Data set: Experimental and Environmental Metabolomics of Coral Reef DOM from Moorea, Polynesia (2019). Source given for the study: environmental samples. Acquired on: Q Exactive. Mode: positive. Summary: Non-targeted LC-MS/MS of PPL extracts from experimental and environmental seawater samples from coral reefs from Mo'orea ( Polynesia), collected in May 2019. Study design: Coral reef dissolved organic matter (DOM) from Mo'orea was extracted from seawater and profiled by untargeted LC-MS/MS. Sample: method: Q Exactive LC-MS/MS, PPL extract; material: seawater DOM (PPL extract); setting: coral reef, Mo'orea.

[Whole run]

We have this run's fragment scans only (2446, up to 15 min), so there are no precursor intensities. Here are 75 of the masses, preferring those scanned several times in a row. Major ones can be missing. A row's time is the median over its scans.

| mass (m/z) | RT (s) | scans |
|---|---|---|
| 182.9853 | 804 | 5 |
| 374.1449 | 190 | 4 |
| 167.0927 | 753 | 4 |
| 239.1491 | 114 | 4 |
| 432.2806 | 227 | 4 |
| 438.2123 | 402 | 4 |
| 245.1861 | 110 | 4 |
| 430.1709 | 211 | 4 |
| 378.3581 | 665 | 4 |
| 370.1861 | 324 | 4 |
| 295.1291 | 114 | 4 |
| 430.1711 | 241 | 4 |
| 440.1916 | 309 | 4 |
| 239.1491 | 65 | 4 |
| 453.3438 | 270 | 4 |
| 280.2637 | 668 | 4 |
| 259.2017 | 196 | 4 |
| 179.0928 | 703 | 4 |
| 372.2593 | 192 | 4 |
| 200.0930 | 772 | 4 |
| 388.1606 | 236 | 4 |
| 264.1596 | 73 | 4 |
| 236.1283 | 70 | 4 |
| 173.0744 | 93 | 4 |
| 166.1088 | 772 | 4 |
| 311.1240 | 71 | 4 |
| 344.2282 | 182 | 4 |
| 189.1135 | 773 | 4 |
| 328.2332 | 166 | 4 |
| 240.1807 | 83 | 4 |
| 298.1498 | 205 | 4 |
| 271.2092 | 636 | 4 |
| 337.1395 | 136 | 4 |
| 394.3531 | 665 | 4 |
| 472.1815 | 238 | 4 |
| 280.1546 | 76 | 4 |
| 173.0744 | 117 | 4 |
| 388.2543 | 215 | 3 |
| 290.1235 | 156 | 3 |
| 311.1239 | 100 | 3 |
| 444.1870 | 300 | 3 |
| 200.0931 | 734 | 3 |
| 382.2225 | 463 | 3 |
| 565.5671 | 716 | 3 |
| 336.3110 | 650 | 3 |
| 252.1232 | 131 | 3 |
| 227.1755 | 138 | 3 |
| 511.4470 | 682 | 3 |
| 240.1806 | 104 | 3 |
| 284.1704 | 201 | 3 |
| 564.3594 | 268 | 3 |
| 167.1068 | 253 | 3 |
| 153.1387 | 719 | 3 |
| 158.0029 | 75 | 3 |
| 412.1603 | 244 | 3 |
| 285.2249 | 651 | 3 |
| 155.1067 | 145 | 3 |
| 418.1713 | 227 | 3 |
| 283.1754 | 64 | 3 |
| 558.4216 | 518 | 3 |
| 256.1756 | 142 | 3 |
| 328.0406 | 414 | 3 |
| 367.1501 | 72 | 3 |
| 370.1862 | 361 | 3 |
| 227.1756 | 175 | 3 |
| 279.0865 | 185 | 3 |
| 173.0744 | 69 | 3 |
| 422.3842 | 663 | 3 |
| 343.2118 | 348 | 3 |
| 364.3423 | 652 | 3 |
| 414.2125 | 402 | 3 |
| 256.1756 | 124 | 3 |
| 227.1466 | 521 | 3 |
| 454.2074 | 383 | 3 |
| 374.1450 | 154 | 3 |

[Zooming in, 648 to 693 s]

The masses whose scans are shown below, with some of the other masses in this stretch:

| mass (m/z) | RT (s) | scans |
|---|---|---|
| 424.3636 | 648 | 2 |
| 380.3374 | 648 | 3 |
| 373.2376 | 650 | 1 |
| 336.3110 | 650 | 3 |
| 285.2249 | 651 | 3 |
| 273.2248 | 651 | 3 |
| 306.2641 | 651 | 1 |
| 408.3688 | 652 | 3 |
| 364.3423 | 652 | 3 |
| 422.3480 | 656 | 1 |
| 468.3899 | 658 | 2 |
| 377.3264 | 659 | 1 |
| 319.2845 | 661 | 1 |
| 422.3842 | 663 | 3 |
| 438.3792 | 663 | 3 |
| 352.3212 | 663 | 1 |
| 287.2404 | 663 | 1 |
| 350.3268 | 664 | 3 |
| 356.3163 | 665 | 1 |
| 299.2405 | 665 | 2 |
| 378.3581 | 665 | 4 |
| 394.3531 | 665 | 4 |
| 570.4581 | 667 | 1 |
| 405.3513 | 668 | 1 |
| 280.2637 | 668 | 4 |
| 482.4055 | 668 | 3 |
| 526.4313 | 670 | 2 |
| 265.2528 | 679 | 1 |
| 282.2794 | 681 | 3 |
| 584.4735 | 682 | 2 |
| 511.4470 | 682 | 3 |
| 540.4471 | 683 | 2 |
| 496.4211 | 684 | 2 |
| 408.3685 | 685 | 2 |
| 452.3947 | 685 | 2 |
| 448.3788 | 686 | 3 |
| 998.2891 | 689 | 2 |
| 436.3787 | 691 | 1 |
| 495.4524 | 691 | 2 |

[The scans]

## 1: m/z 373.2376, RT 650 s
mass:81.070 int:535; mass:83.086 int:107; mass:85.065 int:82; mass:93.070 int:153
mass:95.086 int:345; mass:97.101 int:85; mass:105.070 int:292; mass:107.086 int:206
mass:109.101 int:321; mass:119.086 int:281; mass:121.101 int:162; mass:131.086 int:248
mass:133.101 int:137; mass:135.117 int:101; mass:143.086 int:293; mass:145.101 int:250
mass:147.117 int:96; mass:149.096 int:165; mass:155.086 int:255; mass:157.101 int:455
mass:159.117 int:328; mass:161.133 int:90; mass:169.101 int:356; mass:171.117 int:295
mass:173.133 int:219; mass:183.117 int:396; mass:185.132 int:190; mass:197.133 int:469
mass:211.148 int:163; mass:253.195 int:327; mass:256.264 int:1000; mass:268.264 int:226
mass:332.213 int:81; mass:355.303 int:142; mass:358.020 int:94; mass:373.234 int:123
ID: The ion is C23H33O4+.
Peak assignments: 81.070: C6H9+ | 83.086: C6H11+ | 85.065: C5H9O+ | 93.070: C7H9+ | 95.086: C7H11+ | 97.101: C7H13+ | 105.070: C8H9+ | 107.086: C8H11+ | 109.101: C8H13+ | 119.086: C9H11+ | 121.101: C9H13+ | 131.086: C10H11+ | 133.101: C10H13+ | 135.117: C10H15+ | 143.086: C11H11+ | 145.101: C11H13+ | 147.117: C11H15+ | 149.096: C10H13O+ | 155.086: C12H11+ | 157.101: C12H13+ | 159.117: C12H15+ | 161.133: C12H17+ | 169.101: C13H13+ | 171.117: C13H15+ | 173.133: C13H17+ | 183.117: C14H15+ | 185.132: C14H17+ | 197.133: C15H17+ | 211.148: C16H19+ | 253.195: C19H25+ | 373.234: C23H33O4+ precursor

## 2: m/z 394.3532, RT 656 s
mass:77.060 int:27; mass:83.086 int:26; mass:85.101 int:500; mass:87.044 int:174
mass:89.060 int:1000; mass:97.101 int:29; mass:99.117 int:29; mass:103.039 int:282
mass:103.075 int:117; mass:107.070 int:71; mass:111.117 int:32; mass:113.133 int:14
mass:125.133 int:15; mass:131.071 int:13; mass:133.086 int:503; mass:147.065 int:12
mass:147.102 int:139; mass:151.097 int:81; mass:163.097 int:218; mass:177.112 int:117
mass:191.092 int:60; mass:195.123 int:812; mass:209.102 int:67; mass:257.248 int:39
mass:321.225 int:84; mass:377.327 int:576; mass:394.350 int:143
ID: C21H48NO5+; most likely C21H44O5 as [M+NH4]+. No structure assigned. Class: Organooxygen compounds.
Candidates for C21H44O5 [M+NH4]+, with the chance of each: 2-[2-[2-(2-tridecoxyethoxy)ethoxy]ethoxy]ethanol, CCCCCCCCCCCCCOCCOCCOCCOCCO, p=0.39 | 2-[2-[2-[2-(11-methyldodecoxy)ethoxy]ethoxy]ethoxy]ethanol, CC(C)CCCCCCCCCCOCCOCCOCCOCCO, p=0.11 | CCCCCCCCCC(C)CCOCCOCCOCCOCCO (in silico), p=0.03 | other, p=0.47
Peak assignments: 85.101: C6H13+ | 87.044: C4H7O2+ | 103.039: C4H7O3+ | 103.075: C5H11O2+ | 107.070: C4H11O3+ | 147.102: C7H15O3+ | 151.097: C6H15O4+ | 163.097: C7H15O4+ | 195.123: C8H19O5+ | 377.327: C21H45O5+ (loss of NH3) | 394.350: C21H48NO5+ precursor

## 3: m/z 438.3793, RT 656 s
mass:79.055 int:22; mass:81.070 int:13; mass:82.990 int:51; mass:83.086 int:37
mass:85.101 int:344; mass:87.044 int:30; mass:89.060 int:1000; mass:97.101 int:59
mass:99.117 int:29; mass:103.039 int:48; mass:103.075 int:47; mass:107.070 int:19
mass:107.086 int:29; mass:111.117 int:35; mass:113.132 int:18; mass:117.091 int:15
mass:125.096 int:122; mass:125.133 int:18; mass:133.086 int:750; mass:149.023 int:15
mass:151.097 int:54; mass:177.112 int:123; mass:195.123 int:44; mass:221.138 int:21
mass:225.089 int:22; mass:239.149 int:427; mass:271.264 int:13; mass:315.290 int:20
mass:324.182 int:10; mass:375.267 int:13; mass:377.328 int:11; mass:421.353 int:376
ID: C23H52NO6+; most likely C23H48O6 as [M+NH4]+. No structure assigned. Class: Organooxygen compounds.
Peak assignments: 85.101: C6H13+ | 97.101: C7H13+ | 103.039: C4H7O3+ | 103.075: C5H11O2+ | 125.096: C8H13O+ | 151.097: C6H15O4+ | 195.123: C8H19O5+ | 239.149: C10H23O6+ | 421.353: C23H49O6+ (loss of NH3)

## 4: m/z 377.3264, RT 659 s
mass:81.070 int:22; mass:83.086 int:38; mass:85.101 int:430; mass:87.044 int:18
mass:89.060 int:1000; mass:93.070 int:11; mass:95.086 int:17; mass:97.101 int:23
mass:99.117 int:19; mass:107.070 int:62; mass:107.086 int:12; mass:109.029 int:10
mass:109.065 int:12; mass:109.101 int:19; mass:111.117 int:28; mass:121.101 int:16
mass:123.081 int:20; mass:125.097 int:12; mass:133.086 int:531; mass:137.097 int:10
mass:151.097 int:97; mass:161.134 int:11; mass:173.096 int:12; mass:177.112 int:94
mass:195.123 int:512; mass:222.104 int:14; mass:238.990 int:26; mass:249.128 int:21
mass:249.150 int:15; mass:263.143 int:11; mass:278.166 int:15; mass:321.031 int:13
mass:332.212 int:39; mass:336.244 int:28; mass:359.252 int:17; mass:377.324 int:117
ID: The ion is C21H45O5+.
Peak assignments: 85.101: C6H13+ | 107.070: C4H11O3+ | 151.097: C6H15O4+ | 195.123: C8H19O5+ | 377.324: C21H45O5+ precursor

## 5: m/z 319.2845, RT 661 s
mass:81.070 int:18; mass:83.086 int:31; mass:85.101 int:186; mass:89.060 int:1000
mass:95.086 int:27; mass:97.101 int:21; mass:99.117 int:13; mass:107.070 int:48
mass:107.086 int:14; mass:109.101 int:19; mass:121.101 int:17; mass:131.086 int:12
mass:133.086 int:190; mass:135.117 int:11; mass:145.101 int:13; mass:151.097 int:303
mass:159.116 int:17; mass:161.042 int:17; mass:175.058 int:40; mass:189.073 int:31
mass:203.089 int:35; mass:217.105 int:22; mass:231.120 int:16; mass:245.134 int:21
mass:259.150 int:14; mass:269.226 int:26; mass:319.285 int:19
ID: [M+H]+ of C18H38O4. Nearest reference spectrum Triethylene Glycol Monododecyl Ether, CCCCCCCCCCCCOCCOCCOCCO; the fit is partial, so an isomer is as likely. Chain, branch and double-bond positions are not determined.
Peak assignments: 85.101: C6H13+ | 97.101: C7H13+ | 99.117: C7H15+ | 107.070: C4H11O3+ | 151.097: C6H15O4+ | 319.285: C18H39O4+ precursor

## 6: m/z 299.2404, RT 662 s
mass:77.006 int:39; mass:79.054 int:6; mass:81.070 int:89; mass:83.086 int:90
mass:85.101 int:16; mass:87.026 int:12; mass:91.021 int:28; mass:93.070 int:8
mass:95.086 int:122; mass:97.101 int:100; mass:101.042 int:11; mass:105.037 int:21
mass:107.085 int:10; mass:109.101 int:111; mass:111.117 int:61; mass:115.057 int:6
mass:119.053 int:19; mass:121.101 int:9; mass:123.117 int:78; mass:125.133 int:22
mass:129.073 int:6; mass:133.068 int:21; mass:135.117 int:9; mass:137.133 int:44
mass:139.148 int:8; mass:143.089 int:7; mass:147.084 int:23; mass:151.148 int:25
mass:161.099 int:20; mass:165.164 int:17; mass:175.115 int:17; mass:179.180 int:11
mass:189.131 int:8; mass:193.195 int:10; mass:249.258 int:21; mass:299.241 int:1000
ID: C18H35OS+; most likely C18H34OS as [M+H]+. No structure assigned.
Peak assignments: 77.006: C2H5OS+ | 79.054: C6H7+ | 81.070: C6H9+ | 83.086: C6H11+ | 85.101: C6H13+ | 87.026: C4H7S+ | 91.021: C3H7OS+ | 93.070: C7H9+ | 95.086: C7H11+ | 97.101: C7H13+ | 101.042: C5H9S+ | 105.037: C4H9OS+ | 107.085: C8H11+ | 109.101: C8H13+ | 111.117: C8H15+ | 115.057: C6H11S+ | 119.053: C5H11OS+ | 121.101: C9H13+ | 123.117: C9H15+ | 125.133: C9H17+ | 129.073: C7H13S+ | 133.068: C6H13OS+ | 135.117: C10H15+ | 137.133: C10H17+ | 139.148: C10H19+ | 143.089: C8H15S+ | 147.084: C7H15OS+ | 151.148: C11H19+ | 161.099: C8H17OS+ | 165.164: C12H21+ | 175.115: C9H19OS+ | 179.180: C13H23+ | 189.131: C10H21OS+ | 193.195: C14H25+ | 249.258: C18H33+ (loss of H2OS) | 299.241: C18H35OS+ precursor

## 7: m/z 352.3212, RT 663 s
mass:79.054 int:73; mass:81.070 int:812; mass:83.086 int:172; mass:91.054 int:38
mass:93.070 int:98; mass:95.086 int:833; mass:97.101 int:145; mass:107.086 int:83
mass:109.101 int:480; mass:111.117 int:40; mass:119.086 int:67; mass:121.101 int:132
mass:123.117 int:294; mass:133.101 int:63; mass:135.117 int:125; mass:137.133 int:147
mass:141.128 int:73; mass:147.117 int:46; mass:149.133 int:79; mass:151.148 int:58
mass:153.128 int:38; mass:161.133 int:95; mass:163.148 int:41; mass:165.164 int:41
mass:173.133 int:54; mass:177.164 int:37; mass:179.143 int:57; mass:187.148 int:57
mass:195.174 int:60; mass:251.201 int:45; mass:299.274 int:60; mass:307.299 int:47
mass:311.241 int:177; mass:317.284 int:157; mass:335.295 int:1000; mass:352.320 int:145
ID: The ion is C22H42NO2+.
Peak assignments: 79.054: C6H7+ | 81.070: C6H9+ | 83.086: C6H11+ | 93.070: C7H9+ | 95.086: C7H11+ | 97.101: C7H13+ | 107.086: C8H11+ | 109.101: C8H13+ | 119.086: C9H11+ | 121.101: C9H13+ | 123.117: C9H15+ | 133.101: C10H13+ | 135.117: C10H15+ | 137.133: C10H17+ | 141.128: C9H17O+ | 147.117: C11H15+ | 149.133: C11H17+ | 151.148: C11H19+ | 161.133: C12H17+ | 163.148: C12H19+ | 165.164: C12H21+ | 173.133: C13H17+ | 179.143: C12H19O+ | 187.148: C14H19+ | 195.174: C13H23O+ | 251.201: C16H27O2+ | 299.274: C22H35+ (loss of 2 H2O + NH3) | 307.299: C21H39O+ (loss of CH3NO) | 317.284: C22H37O+ (loss of H2O + NH3) | 335.295: C22H39O2+ (loss of NH3) | 352.320: C22H42NO2+ precursor

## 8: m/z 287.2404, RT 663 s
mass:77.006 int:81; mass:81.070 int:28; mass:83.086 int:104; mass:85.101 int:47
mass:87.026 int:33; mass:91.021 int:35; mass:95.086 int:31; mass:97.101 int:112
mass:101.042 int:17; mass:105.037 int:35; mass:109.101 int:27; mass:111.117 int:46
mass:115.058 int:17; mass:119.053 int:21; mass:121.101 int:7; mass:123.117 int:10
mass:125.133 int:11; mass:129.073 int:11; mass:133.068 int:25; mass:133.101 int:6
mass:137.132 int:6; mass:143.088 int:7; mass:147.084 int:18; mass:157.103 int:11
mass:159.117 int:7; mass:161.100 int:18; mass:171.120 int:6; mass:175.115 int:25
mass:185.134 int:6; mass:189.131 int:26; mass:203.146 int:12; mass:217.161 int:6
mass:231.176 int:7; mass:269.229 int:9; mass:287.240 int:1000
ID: C17H35OS+; most likely C17H34OS as [M+H]+. No structure assigned.
Peak assignments: 77.006: C2H5OS+ | 81.070: C6H9+ | 83.086: C6H11+ | 85.101: C6H13+ | 87.026: C4H7S+ | 91.021: C3H7OS+ | 95.086: C7H11+ | 97.101: C7H13+ | 101.042: C5H9S+ | 105.037: C4H9OS+ | 109.101: C8H13+ | 111.117: C8H15+ | 115.058: C6H11S+ | 119.053: C5H11OS+ | 121.101: C9H13+ | 123.117: C9H15+ | 125.133: C9H17+ | 129.073: C7H13S+ | 133.068: C6H13OS+ | 137.132: C10H17+ | 143.088: C8H15S+ | 147.084: C7H15OS+ | 161.100: C8H17OS+ | 171.120: C10H19S+ | 175.115: C9H19OS+ | 189.131: C10H21OS+ (loss of C7H14) | 203.146: C11H23OS+ (loss of C6H12) | 217.161: C12H25OS+ (loss of C5H10) | 287.240: C17H35OS+ precursor

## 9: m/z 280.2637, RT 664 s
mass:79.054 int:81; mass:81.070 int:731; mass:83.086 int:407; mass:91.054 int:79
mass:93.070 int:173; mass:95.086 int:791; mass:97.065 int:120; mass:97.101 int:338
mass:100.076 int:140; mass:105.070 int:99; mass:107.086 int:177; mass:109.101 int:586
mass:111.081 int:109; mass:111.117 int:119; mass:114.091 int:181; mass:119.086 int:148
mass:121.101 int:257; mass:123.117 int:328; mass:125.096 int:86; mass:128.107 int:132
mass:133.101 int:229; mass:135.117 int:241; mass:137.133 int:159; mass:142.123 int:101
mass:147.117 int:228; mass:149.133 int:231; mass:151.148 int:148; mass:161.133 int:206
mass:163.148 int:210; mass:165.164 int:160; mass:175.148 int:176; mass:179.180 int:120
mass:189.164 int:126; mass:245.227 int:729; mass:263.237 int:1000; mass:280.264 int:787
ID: The ion is C18H34NO+. Class: Fatty Acyls.
Peak assignments: 79.054: C6H7+ | 81.070: C6H9+ | 83.086: C6H11+ | 91.054: C7H7+ | 93.070: C7H9+ | 95.086: C7H11+ | 97.065: C6H9O+ | 97.101: C7H13+ | 100.076: C5H10NO+ | 105.070: C8H9+ | 107.086: C8H11+ | 109.101: C8H13+ | 111.081: C7H11O+ | 111.117: C8H15+ | 114.091: C6H12NO+ | 119.086: C9H11+ | 121.101: C9H13+ | 123.117: C9H15+ | 125.096: C8H13O+ | 128.107: C7H14NO+ | 133.101: C10H13+ | 135.117: C10H15+ | 137.133: C10H17+ | 142.123: C8H16NO+ | 147.117: C11H15+ | 149.133: C11H17+ | 151.148: C11H19+ | 163.148: C12H19+ | 165.164: C12H21+ | 179.180: C13H23+ | 245.227: C18H29+ (loss of H2O + NH3) | 263.237: C18H31O+ (loss of NH3) | 280.264: C18H34NO+ precursor

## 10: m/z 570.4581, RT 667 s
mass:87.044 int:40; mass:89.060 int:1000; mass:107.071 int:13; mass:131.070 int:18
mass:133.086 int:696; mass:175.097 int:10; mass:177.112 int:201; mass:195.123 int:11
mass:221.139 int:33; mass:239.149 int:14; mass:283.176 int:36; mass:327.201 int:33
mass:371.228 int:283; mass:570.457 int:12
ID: C29H64NO9+; most likely C29H60O9 as [M+NH4]+. No structure assigned. Class: Organooxygen compounds.
Candidates for C29H60O9 [M+NH4]+, with the chance of each: CCCCCCCCCCCC(C)OCCOCCOCCOCCOCCOCCOCCOCCO, p=0.26 | CCCCCCCCCCCCCOCCOCCOCCOCCOCCOCCOCCOCCO, p=0.14 | CCCCCCCCCCC(CC)OCCOCCOCCOCCOCCOCCOCCOCCO (in silico), p=0.04 | CCCCCCC(CCCCCC)OCCOCCOCCOCCOCCOCCOCCOCCO (in silico), p=0.03 | other, p=0.53
Peak assignments: 89.060: C4H9O2+ | 133.086: C6H13O3+ | 177.112: C8H17O4+ | 371.228: C16H35O9+ | 570.457: C29H64NO9+ precursor

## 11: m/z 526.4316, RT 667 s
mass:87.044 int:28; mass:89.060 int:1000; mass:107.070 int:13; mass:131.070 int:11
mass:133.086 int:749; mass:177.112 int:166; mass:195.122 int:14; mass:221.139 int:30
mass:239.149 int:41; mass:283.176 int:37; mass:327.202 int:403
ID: C27H60NO8+; most likely C27H56O8 as [M+NH4]+. No structure assigned. Class: Organooxygen compounds.
Candidates for C27H56O8 [M+NH4]+, with the chance of each: CCCCCCCCCCCCCOCCOCCOCCOCCOCCOCCOCCO, p=0.19 | CCCCCCCCCCCC(C)OCCOCCOCCOCCOCCOCCOCCO (in silico), p=0.10 | other, p=0.71
Peak assignments: 239.149: C10H23O6+ | 327.202: C14H31O8+

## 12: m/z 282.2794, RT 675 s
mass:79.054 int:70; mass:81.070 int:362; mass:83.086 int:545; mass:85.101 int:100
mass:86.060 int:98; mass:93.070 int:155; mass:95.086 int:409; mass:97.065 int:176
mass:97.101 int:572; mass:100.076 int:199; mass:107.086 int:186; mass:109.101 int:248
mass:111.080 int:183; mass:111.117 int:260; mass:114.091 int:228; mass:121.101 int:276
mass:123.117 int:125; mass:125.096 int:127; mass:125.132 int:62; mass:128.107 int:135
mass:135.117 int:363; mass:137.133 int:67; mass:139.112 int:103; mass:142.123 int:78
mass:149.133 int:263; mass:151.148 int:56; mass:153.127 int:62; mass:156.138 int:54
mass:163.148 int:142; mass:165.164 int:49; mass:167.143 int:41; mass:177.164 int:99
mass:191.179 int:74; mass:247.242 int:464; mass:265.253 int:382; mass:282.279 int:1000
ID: The ion is C18H36NO+. Class: Fatty Acyls.
Peak assignments: 79.054: C6H7+ | 81.070: C6H9+ | 83.086: C6H11+ | 85.101: C6H13+ | 86.060: C4H8NO+ | 93.070: C7H9+ | 95.086: C7H11+ | 97.065: C6H9O+ | 97.101: C7H13+ | 100.076: C5H10NO+ | 107.086: C8H11+ | 109.101: C8H13+ | 111.080: C7H11O+ | 111.117: C8H15+ | 114.091: C6H12NO+ | 121.101: C9H13+ | 123.117: C9H15+ | 125.096: C8H13O+ | 125.132: C9H17+ | 128.107: C7H14NO+ | 135.117: C10H15+ | 137.133: C10H17+ | 139.112: C9H15O+ | 142.123: C8H16NO+ | 149.133: C11H17+ | 151.148: C11H19+ | 153.127: C10H17O+ | 156.138: C9H18NO+ | 165.164: C12H21+ | 167.143: C11H19O+ | 247.242: C18H31+ (loss of H2O + NH3) | 265.253: C18H33O+ (loss of NH3) | 282.279: C18H36NO+ precursor

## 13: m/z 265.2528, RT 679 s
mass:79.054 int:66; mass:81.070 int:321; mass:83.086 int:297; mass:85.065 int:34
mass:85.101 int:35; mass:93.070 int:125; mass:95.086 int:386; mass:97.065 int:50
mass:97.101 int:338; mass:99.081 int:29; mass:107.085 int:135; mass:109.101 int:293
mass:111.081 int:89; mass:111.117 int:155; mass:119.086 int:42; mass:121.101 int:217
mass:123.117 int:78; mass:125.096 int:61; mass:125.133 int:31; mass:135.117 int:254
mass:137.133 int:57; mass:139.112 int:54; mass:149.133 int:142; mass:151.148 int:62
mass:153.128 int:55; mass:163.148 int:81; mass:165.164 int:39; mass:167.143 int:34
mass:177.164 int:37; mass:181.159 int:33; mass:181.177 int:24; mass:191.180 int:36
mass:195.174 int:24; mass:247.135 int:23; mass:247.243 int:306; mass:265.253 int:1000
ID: The ion is C18H33O+.
Peak assignments: 79.054: C6H7+ | 81.070: C6H9+ | 83.086: C6H11+ | 85.065: C5H9O+ | 85.101: C6H13+ | 93.070: C7H9+ | 95.086: C7H11+ | 97.065: C6H9O+ | 97.101: C7H13+ | 99.081: C6H11O+ | 107.085: C8H11+ | 109.101: C8H13+ | 111.081: C7H11O+ | 111.117: C8H15+ | 119.086: C9H11+ | 121.101: C9H13+ | 123.117: C9H15+ | 125.096: C8H13O+ | 125.133: C9H17+ | 135.117: C10H15+ | 137.133: C10H17+ | 139.112: C9H15O+ | 149.133: C11H17+ | 151.148: C11H19+ | 153.128: C10H17O+ | 163.148: C12H19+ | 165.164: C12H21+ | 167.143: C11H19O+ (loss of C7H14) | 177.164: C13H21+ (loss of C5H12O) | 181.159: C12H21O+ (loss of C6H12) | 191.180: C14H23+ (loss of C4H10O) | 195.174: C13H23O+ (loss of C5H10) | 247.243: C18H31+ (loss of H2O) | 265.253: C18H33O+ precursor

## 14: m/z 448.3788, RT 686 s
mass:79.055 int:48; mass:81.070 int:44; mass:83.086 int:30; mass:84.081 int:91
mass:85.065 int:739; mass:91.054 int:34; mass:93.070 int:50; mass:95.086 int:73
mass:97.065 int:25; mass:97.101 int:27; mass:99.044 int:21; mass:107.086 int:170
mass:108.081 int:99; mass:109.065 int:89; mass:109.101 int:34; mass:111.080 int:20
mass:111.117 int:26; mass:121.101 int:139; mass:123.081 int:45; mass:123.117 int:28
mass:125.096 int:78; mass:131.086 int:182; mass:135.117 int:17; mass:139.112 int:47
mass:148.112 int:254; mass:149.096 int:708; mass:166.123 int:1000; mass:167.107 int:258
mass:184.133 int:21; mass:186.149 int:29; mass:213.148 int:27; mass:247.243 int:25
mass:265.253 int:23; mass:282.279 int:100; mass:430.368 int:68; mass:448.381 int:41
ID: The ion is C28H50NO3+.
Peak assignments: 79.055: C6H7+ | 81.070: C6H9+ | 84.081: C5H10N+ | 85.065: C5H9O+ | 93.070: C7H9+ | 95.086: C7H11+ | 107.086: C8H11+ | 108.081: C7H10N+ | 109.065: C7H9O+ | 121.101: C9H13+ | 123.081: C8H11O+ | 125.096: C8H13O+ | 131.086: C10H11+ | 139.112: C9H15O+ | 148.112: C10H14N+ | 149.096: C10H13O+ | 166.123: C10H16NO+ | 167.107: C10H15O2+ | 282.279: C18H36NO+ | 430.368: C28H48NO2+ (loss of H2O) | 448.381: C28H50NO3+ precursor

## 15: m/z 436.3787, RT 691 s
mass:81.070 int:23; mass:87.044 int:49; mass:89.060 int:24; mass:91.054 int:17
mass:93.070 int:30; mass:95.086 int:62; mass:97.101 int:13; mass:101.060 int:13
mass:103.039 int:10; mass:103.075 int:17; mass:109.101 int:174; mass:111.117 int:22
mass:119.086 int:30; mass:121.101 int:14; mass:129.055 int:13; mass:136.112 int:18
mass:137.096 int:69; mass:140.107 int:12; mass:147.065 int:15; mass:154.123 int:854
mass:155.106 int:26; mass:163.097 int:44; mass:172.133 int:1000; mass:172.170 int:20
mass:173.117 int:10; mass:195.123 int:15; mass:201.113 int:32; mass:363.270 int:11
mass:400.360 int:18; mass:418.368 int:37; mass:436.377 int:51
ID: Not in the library, but it fragments like FA 18:1 amide of gamma-aminobutyric acid offset by +68.0626 = +C5H8. Ion C27H50NO3+, neutral C27H49NO3. The formula is firmer than the structure.
Peak assignments: 81.070: C6H9+ | 87.044: C4H7O2+ | 91.054: C7H7+ | 93.070: C7H9+ | 95.086: C7H11+ | 97.101: C7H13+ | 109.101: C8H13+ | 111.117: C8H15+ | 121.101: C9H13+ | 154.123: C9H16NO+ | 155.106: C9H15O2+ | 172.133: C9H18NO2+ | 436.377: C27H50NO3+ precursor

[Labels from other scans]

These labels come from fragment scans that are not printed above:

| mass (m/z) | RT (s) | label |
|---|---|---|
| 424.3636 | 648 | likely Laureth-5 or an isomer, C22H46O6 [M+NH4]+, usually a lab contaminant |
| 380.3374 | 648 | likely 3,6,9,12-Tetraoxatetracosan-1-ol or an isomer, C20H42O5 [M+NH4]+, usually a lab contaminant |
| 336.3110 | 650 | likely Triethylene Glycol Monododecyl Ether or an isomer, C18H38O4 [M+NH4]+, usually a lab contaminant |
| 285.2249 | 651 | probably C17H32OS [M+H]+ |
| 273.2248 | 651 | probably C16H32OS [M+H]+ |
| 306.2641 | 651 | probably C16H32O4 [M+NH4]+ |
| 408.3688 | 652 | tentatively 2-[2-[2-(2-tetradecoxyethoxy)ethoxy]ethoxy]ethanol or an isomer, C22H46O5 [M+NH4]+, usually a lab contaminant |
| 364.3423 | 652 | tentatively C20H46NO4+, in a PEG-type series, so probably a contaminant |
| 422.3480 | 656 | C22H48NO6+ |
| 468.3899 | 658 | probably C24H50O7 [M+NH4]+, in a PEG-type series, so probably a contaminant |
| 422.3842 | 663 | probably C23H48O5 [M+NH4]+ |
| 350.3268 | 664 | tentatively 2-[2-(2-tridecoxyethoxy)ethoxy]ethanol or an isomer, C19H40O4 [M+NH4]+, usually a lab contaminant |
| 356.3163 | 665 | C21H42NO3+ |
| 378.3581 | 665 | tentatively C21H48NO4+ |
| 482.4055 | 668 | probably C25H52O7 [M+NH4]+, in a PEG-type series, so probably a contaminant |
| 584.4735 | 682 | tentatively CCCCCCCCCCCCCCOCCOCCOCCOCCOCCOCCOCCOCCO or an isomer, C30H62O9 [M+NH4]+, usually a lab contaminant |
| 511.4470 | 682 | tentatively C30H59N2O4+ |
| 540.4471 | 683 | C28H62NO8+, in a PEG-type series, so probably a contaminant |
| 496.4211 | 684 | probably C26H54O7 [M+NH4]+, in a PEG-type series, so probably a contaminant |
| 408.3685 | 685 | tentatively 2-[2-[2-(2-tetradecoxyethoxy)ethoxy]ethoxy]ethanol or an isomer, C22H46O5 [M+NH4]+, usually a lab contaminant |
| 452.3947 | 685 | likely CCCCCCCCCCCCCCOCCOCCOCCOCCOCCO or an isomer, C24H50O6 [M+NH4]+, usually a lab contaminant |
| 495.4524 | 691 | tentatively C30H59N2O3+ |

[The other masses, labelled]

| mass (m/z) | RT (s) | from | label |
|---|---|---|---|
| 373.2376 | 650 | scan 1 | C23H33O4+ |
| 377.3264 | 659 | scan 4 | C21H45O5+ |
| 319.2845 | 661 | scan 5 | tentatively Triethylene Glycol Monododecyl Ether or an isomer, C18H38O4 [M+H]+, usually a lab contaminant |
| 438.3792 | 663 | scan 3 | probably C23H48O6 [M+NH4]+, in a PEG-type series, so probably a contaminant |
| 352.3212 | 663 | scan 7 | C22H42NO2+ |
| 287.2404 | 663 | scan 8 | probably C17H34OS [M+H]+ |
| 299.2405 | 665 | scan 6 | probably C18H34OS [M+H]+ |
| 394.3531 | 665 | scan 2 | probably C21H44O5 [M+NH4]+, in a PEG-type series, so probably a contaminant |
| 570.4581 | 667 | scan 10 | probably C29H60O9 [M+NH4]+, in a PEG-type series, so probably a contaminant |
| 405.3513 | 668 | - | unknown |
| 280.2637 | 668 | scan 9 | C18H34NO+ |
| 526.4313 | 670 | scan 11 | probably C27H56O8 [M+NH4]+, in a PEG-type series, so probably a contaminant |
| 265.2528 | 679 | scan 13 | C18H33O+ |
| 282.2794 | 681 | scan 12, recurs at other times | C18H36NO+ (perhaps background, or a peak's tail) |
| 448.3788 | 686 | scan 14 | C28H50NO3+ |
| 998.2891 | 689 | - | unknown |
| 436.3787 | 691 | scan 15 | C27H50NO3+ |